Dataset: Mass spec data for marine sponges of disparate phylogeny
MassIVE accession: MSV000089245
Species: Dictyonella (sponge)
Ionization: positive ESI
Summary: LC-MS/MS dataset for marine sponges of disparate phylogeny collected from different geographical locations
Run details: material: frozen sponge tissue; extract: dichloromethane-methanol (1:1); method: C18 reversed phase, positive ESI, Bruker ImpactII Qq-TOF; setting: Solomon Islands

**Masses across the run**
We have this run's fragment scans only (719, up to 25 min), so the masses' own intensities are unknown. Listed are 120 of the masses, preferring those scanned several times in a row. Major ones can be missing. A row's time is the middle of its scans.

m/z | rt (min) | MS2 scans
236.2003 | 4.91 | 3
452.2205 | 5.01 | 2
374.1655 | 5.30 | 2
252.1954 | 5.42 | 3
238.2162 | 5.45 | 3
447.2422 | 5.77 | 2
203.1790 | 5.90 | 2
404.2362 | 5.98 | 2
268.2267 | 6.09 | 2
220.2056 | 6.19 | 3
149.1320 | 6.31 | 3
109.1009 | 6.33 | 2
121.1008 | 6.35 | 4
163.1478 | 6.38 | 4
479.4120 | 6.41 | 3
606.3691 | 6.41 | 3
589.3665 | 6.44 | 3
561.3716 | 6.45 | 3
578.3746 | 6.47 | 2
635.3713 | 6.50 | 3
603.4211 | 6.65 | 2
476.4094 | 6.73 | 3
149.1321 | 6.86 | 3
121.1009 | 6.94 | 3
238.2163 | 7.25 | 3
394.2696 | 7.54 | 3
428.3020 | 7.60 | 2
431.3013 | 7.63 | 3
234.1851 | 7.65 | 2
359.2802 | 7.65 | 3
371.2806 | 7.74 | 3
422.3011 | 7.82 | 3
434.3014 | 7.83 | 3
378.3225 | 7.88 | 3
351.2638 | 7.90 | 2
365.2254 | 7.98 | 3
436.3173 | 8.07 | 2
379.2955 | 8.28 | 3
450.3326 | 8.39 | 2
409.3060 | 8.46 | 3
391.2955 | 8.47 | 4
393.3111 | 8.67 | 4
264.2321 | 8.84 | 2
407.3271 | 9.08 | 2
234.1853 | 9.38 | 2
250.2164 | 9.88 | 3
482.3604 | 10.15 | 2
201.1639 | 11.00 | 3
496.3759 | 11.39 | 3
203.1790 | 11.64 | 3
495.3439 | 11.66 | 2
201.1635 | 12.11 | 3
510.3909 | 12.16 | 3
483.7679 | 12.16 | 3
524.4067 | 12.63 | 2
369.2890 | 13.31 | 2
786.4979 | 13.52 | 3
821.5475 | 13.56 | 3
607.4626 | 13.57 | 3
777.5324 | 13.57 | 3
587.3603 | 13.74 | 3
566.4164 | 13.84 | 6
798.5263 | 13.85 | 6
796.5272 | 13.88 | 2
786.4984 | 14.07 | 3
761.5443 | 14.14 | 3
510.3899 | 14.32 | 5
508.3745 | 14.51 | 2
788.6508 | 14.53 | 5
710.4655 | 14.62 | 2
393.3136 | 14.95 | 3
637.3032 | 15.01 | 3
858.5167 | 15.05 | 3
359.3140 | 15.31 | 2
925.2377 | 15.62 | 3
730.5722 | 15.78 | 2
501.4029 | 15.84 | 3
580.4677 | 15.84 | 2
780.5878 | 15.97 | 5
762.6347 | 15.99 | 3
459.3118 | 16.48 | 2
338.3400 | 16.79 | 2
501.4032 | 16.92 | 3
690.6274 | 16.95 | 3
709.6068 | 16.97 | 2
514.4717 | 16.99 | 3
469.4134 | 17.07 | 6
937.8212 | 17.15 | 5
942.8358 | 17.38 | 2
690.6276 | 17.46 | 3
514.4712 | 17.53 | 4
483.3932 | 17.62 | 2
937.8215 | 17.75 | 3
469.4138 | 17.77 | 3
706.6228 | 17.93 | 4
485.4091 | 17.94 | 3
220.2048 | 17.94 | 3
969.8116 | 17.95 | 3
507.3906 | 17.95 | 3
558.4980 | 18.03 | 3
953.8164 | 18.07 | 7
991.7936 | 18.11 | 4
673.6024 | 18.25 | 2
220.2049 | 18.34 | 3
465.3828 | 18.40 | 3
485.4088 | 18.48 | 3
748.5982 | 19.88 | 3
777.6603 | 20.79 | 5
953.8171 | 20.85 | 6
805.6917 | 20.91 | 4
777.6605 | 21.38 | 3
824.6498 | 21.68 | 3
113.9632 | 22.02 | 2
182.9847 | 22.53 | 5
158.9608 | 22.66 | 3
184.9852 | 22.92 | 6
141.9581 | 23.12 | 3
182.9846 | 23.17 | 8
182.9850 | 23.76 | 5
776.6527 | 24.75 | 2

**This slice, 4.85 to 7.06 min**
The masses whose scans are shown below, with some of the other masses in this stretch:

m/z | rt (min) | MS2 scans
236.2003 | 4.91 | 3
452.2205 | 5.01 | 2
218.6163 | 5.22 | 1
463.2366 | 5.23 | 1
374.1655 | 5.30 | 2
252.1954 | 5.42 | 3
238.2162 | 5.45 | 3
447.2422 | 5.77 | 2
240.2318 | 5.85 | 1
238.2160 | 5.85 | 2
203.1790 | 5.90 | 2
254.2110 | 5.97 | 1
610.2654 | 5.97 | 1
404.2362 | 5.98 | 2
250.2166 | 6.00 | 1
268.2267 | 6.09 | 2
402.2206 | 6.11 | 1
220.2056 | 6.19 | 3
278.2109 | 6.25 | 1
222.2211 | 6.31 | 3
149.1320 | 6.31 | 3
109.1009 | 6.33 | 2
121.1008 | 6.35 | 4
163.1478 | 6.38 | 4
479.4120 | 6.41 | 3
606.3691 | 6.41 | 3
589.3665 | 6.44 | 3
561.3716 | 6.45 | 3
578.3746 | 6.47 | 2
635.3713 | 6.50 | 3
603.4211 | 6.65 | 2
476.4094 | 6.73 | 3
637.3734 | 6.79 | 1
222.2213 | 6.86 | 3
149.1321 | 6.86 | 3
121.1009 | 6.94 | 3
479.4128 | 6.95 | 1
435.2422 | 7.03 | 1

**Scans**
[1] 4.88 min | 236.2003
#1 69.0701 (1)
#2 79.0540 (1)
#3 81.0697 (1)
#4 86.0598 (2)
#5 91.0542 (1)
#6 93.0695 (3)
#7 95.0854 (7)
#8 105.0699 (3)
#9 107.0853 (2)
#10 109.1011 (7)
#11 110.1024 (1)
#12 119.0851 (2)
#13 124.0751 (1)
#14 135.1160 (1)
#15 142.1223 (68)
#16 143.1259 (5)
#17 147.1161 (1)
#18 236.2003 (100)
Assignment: C15H26NO+; most likely C15H25NO as [M+H]+. No structure assigned.
Peak assignments: 236.2003 = precursor; 142.1223 = C8H16NO+ (loss of C7H10); 109.1011 = C8H13+; 105.0699 = C8H9+; 95.0854 = C7H11+; 93.0695 = C7H9+

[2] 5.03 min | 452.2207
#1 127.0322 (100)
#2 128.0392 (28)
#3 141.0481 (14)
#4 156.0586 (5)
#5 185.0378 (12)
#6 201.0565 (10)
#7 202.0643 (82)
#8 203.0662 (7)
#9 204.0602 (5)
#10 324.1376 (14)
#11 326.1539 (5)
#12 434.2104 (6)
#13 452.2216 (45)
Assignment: Ranked ion formulas (unconfirmed): C22H34N3O5S+, score 0.20. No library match.

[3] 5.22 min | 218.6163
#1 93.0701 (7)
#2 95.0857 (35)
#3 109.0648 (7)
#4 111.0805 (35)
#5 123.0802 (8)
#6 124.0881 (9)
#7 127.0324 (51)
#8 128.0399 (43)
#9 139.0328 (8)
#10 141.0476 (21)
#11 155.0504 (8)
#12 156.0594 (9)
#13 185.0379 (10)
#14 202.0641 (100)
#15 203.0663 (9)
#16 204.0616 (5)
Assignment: No confident formula. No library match.

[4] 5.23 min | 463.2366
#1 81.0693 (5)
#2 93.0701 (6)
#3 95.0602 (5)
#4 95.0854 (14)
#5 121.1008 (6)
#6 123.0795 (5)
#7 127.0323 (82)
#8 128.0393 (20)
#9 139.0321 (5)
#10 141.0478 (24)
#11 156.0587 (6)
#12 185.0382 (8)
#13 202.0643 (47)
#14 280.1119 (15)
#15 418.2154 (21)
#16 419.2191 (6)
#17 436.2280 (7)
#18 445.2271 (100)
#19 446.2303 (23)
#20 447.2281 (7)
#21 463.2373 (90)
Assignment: Losses from the precursor: H2O to 445.2271, CH3NO to 418.2154. Small ions: 95.0854 C7H11+, 93.0701 C7H9+. Ranked ion formulas (unconfirmed): C23H35N4O4S+, score 0.19. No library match.

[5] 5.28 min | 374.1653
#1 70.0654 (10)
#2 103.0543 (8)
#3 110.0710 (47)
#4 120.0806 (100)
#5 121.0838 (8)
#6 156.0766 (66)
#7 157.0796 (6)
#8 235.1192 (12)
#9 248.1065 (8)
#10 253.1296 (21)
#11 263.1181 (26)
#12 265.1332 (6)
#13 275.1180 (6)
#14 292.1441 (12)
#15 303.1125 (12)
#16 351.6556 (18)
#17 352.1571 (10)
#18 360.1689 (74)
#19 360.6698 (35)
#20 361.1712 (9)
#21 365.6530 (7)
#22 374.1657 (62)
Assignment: Small ions: 120.0806 C8H10N+, 103.0543 C8H7+, 70.0654 C4H8N+. Commonly read as 120.0806 (phenylalanine immonium), though other structures fit. No confident formula. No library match.

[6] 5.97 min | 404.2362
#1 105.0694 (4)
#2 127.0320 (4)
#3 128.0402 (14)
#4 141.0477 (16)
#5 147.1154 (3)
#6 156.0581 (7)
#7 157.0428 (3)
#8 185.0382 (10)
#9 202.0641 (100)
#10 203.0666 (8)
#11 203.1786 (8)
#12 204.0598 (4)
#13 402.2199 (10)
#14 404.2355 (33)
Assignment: Ranked ion formulas (unconfirmed): C22H34N3O2S+, score 0.10. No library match.

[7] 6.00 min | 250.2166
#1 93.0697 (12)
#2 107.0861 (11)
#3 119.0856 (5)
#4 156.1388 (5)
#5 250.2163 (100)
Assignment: C16H28NO+; most likely C16H27NO as [M+H]+. No structure assigned.
Chance of each structure for C16H27NO [M+H]+: CC(C)C1=CC2C(C)CCC2C(C)(NC=O)CC1 (11%); 1-formamido-abeo-pupukeanane, CC(C)C1CC2(C)C3CCC(C)(NC=O)C2CC13 (10%); C=NC1(C)C(O)CC(C(C)C)C2C=C(C)CCC21 (in silico) (6%); not listed (73%)
Peak assignments: 250.2163 = precursor; 156.1388 = C9H18NO+ (loss of C7H10); 119.0856 = C9H11+; 107.0861 = C8H11+; 93.0697 = C7H9+

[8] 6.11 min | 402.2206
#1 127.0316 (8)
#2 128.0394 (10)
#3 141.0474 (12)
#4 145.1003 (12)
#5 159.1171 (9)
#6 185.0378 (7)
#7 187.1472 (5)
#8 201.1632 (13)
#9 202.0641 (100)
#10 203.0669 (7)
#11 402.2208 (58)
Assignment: Small ions: 159.1171 C12H15+. Ranked ion formulas (unconfirmed): C22H32N3O2S+, score 0.28. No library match.

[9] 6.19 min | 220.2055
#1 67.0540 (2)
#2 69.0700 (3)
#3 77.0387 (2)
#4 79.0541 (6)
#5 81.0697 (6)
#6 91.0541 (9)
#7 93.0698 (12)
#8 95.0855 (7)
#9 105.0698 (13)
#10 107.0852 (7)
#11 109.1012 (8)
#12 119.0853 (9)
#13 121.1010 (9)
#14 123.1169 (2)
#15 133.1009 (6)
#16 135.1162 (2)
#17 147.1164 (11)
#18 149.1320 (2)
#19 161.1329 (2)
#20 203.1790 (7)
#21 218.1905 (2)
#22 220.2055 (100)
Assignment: The ion is C15H26N+.
Peak assignments: 220.2055 = precursor; 203.1790 = C15H23+ (loss of NH3); 161.1329 = C12H17+ (loss of C3H9N); 147.1164 = C11H15+ (loss of C4H11N); 135.1162 = C10H15+ (loss of C5H11N); 133.1009 = C10H13+ (loss of C5H13N); 123.1169 = C9H15+ (loss of C6H11N); 119.0853 = C9H11+; 109.1012 = C8H13+; 107.0852 = C8H11+; 105.0698 = C8H9+; 95.0855 = C7H11+; 93.0698 = C7H9+; 91.0541 = C7H7+; 81.0697 = C6H9+; 79.0541 = C6H7+; 77.0387 = C6H5+; 69.0700 = C5H9+; 67.0540 = C5H7+

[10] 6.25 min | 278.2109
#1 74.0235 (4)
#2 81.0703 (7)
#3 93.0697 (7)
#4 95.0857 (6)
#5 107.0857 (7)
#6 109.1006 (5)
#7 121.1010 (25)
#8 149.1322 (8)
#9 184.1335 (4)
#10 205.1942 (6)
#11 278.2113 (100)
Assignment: The ion is C17H28NO2+. Likely class: Prenol lipids.
Chance of each structure for C17H27NO2 [M+H]+: C=C1CCCC2(C)CCC(C(C)C)C(NC(=O)C=O)C12 (25%); CC(C)=CCCC1(C)NC(C(=O)O)C2CC1CC=C2C (6%); CC1=CCC(C2(C)CCC3C(N2)C(=O)OC3(C)C)CC1 (4%); not listed (65%)
Peak assignments: 278.2113 = precursor; 205.1942 = C15H25+ (loss of C2H3NO2); 184.1335 = C10H18NO2+ (loss of C7H10); 109.1006 = C8H13+; 107.0857 = C8H11+; 95.0857 = C7H11+; 93.0697 = C7H9+; 81.0703 = C6H9+; 74.0235 = C2H4NO2+

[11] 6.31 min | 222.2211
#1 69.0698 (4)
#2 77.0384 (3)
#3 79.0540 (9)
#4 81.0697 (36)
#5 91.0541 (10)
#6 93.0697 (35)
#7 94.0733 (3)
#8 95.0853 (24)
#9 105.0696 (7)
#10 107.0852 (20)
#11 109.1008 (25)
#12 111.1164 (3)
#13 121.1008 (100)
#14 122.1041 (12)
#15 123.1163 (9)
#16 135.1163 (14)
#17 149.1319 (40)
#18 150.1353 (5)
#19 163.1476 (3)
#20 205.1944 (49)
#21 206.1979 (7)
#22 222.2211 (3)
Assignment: The ion is C15H28N+.
Peak assignments: 222.2211 = precursor; 205.1944 = C15H25+ (loss of NH3); 135.1163 = C10H15+ (loss of C5H13N); 123.1163 = C9H15+ (loss of C6H13N); 109.1008 = C8H13+; 107.0852 = C8H11+; 105.0696 = C8H9+; 95.0853 = C7H11+; 93.0697 = C7H9+; 91.0541 = C7H7+; 81.0697 = C6H9+; 79.0540 = C6H7+; 69.0698 = C5H9+

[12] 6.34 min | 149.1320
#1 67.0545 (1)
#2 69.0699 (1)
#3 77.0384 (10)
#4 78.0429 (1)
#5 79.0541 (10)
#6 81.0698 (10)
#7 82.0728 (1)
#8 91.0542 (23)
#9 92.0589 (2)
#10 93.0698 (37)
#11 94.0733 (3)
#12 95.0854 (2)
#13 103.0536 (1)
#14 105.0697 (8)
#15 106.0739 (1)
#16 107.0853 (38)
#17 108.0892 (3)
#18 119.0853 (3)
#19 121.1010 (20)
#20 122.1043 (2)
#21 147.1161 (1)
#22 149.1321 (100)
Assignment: The ion is C11H17+.
Peak assignments: 119.0853 = C9H11+ (loss of C2H6); 107.0853 = C8H11+ (loss of C3H6); 105.0697 = C8H9+ (loss of C3H8); 95.0854 = C7H11+ (loss of C4H6); 93.0698 = C7H9+ (loss of C4H8); 91.0542 = C7H7+ (loss of C4H10); 81.0698 = C6H9+ (loss of C5H8); 79.0541 = C6H7+ (loss of C5H10); 77.0384 = C6H5+ (loss of C5H12)

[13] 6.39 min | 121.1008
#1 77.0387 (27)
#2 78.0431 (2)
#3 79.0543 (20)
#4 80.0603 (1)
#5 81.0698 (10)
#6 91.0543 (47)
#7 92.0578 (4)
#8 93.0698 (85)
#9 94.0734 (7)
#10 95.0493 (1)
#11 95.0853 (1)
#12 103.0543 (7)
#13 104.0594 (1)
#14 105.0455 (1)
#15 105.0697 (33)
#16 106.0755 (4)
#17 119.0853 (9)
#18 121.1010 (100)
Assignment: The ion is C9H13+.
Peak assignments: 105.0697 = C8H9+ (loss of CH4); 93.0698 = C7H9+ (loss of C2H4); 91.0543 = C7H7+ (loss of C2H6); 81.0698 = C6H9+ (loss of C3H4); 79.0543 = C6H7+ (loss of C3H6); 77.0387 = C6H5+ (loss of C3H8)

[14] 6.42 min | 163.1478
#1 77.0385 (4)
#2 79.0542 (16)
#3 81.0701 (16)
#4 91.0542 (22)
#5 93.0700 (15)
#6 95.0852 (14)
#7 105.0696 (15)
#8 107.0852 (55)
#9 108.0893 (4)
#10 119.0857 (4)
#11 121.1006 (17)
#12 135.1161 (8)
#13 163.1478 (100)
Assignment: The ion is C12H19+.
Peak assignments: 163.1478 = precursor; 135.1161 = C10H15+ (loss of C2H4); 119.0857 = C9H11+ (loss of C3H8); 107.0852 = C8H11+ (loss of C4H8); 105.0696 = C8H9+ (loss of C4H10); 95.0852 = C7H11+ (loss of C5H8); 93.0700 = C7H9+ (loss of C5H10); 91.0542 = C7H7+ (loss of C5H12); 81.0701 = C6H9+ (loss of C6H10); 79.0542 = C6H7+ (loss of C6H12); 77.0385 = C6H5+ (loss of C6H14)

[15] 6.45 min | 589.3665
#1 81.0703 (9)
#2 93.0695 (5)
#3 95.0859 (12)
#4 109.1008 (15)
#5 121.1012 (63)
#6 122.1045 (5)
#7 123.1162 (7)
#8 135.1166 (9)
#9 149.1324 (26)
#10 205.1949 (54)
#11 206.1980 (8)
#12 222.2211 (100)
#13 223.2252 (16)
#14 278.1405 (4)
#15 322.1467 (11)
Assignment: Small ions: 135.1166 C10H15+, 109.1008 C8H13+, 95.0859 C7H11+, 81.0703 C6H9+. No confident formula. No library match.

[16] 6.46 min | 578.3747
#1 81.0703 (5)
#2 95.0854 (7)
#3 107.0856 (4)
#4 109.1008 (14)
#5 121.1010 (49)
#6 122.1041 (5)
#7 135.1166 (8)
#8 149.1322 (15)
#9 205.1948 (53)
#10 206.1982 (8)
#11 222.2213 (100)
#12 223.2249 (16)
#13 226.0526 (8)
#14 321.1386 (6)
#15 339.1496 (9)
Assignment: Small ions: 135.1166 C10H15+, 109.1008 C8H13+, 95.0854 C7H11+. No confident formula. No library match.

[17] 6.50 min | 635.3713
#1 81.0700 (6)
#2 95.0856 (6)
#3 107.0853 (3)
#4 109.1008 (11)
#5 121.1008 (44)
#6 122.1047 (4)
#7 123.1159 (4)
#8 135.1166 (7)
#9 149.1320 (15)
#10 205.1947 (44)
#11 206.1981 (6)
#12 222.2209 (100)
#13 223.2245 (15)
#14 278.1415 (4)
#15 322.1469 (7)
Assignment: Small ions: 135.1166 C10H15+, 109.1008 C8H13+, 95.0856 C7H11+, 81.0700 C6H9+. No confident formula. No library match.

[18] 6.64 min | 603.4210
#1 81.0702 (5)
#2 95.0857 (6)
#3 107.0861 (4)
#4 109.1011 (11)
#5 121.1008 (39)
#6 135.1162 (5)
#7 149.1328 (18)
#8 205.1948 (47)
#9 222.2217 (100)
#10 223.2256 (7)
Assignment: Small ions: 109.1011 C8H13+, 95.0857 C7H11+. Ranked ion formulas (unconfirmed): C31H59N2O9+, score 0.08. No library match.

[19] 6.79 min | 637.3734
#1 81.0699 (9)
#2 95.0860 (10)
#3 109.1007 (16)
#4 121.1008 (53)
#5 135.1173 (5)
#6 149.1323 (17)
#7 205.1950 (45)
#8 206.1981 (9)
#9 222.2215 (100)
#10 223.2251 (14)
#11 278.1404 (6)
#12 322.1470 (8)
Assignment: Small ions: 135.1173 C10H15+, 95.0860 C7H11+, 81.0699 C6H9+. No confident formula. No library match.

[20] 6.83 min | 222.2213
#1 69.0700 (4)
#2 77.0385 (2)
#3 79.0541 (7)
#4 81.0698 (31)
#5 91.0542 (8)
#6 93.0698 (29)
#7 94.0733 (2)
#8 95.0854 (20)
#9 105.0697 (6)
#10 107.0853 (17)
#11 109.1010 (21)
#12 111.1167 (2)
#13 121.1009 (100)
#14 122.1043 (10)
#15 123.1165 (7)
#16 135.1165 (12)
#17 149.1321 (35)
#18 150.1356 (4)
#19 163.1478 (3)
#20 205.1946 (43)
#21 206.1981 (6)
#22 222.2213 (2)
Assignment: The ion is C15H28N+.
Peak assignments: 222.2213 = precursor; 205.1946 = C15H25+ (loss of NH3); 135.1165 = C10H15+ (loss of C5H13N); 123.1165 = C9H15+ (loss of C6H13N); 109.1010 = C8H13+; 107.0853 = C8H11+; 105.0697 = C8H9+; 95.0854 = C7H11+; 93.0698 = C7H9+; 91.0542 = C7H7+; 81.0698 = C6H9+; 79.0541 = C6H7+

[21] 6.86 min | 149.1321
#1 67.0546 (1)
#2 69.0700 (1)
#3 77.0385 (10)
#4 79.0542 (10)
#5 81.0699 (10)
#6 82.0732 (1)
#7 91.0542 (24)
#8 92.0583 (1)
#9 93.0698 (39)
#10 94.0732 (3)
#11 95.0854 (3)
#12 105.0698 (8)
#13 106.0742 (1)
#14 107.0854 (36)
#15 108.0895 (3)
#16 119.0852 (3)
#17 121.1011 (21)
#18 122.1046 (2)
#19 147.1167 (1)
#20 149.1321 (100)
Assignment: The ion is C11H17+.
Peak assignments: 119.0852 = C9H11+ (loss of C2H6); 107.0854 = C8H11+ (loss of C3H6); 105.0698 = C8H9+ (loss of C3H8); 95.0854 = C7H11+ (loss of C4H6); 93.0698 = C7H9+ (loss of C4H8); 91.0542 = C7H7+ (loss of C4H10); 81.0699 = C6H9+ (loss of C5H8); 79.0542 = C6H7+ (loss of C5H10); 77.0385 = C6H5+ (loss of C5H12)

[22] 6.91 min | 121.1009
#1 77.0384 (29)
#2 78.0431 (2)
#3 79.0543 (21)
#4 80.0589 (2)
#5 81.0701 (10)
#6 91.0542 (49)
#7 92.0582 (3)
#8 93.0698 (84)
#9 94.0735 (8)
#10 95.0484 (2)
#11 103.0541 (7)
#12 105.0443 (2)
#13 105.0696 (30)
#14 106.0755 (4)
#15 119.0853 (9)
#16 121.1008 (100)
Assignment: The ion is C9H13+.
Peak assignments: 105.0696 = C8H9+ (loss of CH4); 93.0698 = C7H9+ (loss of C2H4); 91.0542 = C7H7+ (loss of C2H6); 81.0701 = C6H9+ (loss of C3H4); 79.0543 = C6H7+ (loss of C3H6); 77.0384 = C6H5+ (loss of C3H8)

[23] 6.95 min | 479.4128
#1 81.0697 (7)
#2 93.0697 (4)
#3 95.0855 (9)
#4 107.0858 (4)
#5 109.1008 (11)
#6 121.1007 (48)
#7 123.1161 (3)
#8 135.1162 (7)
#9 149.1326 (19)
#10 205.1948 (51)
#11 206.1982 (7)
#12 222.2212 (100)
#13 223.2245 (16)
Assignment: Small ions: 109.1008 C8H13+, 95.0855 C7H11+, 81.0697 C6H9+. No confident formula. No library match.

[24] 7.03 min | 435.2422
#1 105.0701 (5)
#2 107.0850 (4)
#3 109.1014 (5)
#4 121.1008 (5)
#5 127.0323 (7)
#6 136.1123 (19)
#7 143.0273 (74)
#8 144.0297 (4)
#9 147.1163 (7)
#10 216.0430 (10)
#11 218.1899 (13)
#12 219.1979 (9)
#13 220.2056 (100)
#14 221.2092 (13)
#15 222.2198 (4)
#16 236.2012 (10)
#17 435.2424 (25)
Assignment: Small ions: 147.1163 C11H15+, 136.1123 C9H14N+. No confident formula. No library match.

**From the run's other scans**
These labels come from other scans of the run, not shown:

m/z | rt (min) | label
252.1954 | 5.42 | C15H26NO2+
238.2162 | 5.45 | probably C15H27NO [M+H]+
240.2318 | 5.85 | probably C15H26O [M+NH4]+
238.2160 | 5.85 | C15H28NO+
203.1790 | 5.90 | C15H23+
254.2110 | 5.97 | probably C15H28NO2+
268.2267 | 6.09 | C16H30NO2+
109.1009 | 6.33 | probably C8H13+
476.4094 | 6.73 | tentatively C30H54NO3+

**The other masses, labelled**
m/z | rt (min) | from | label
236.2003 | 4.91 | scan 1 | probably C15H25NO [M+H]+
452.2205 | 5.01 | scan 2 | unknown
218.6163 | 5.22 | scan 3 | unknown
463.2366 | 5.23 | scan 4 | unknown
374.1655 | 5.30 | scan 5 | unknown
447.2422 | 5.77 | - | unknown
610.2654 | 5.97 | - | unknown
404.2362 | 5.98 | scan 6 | unknown
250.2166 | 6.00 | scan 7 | probably C16H27NO [M+H]+
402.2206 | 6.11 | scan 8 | unknown
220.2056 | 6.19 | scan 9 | C15H26N+
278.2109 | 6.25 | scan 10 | C17H28NO2+
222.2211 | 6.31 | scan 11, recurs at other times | C15H28N+ (perhaps background, or a peak's tail)
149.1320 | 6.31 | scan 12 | C11H17+
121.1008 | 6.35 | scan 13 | C9H13+
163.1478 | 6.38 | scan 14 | C12H19+
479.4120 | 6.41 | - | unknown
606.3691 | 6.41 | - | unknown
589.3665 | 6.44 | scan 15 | unknown
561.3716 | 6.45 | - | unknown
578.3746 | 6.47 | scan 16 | unknown
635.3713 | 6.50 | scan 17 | unknown
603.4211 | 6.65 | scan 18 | unknown
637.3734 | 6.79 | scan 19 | unknown
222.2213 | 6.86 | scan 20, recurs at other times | C15H28N+ (perhaps background, or a peak's tail)
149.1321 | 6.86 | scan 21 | C11H17+
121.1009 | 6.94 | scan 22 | C9H13+
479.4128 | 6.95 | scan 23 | unknown
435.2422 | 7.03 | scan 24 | unknown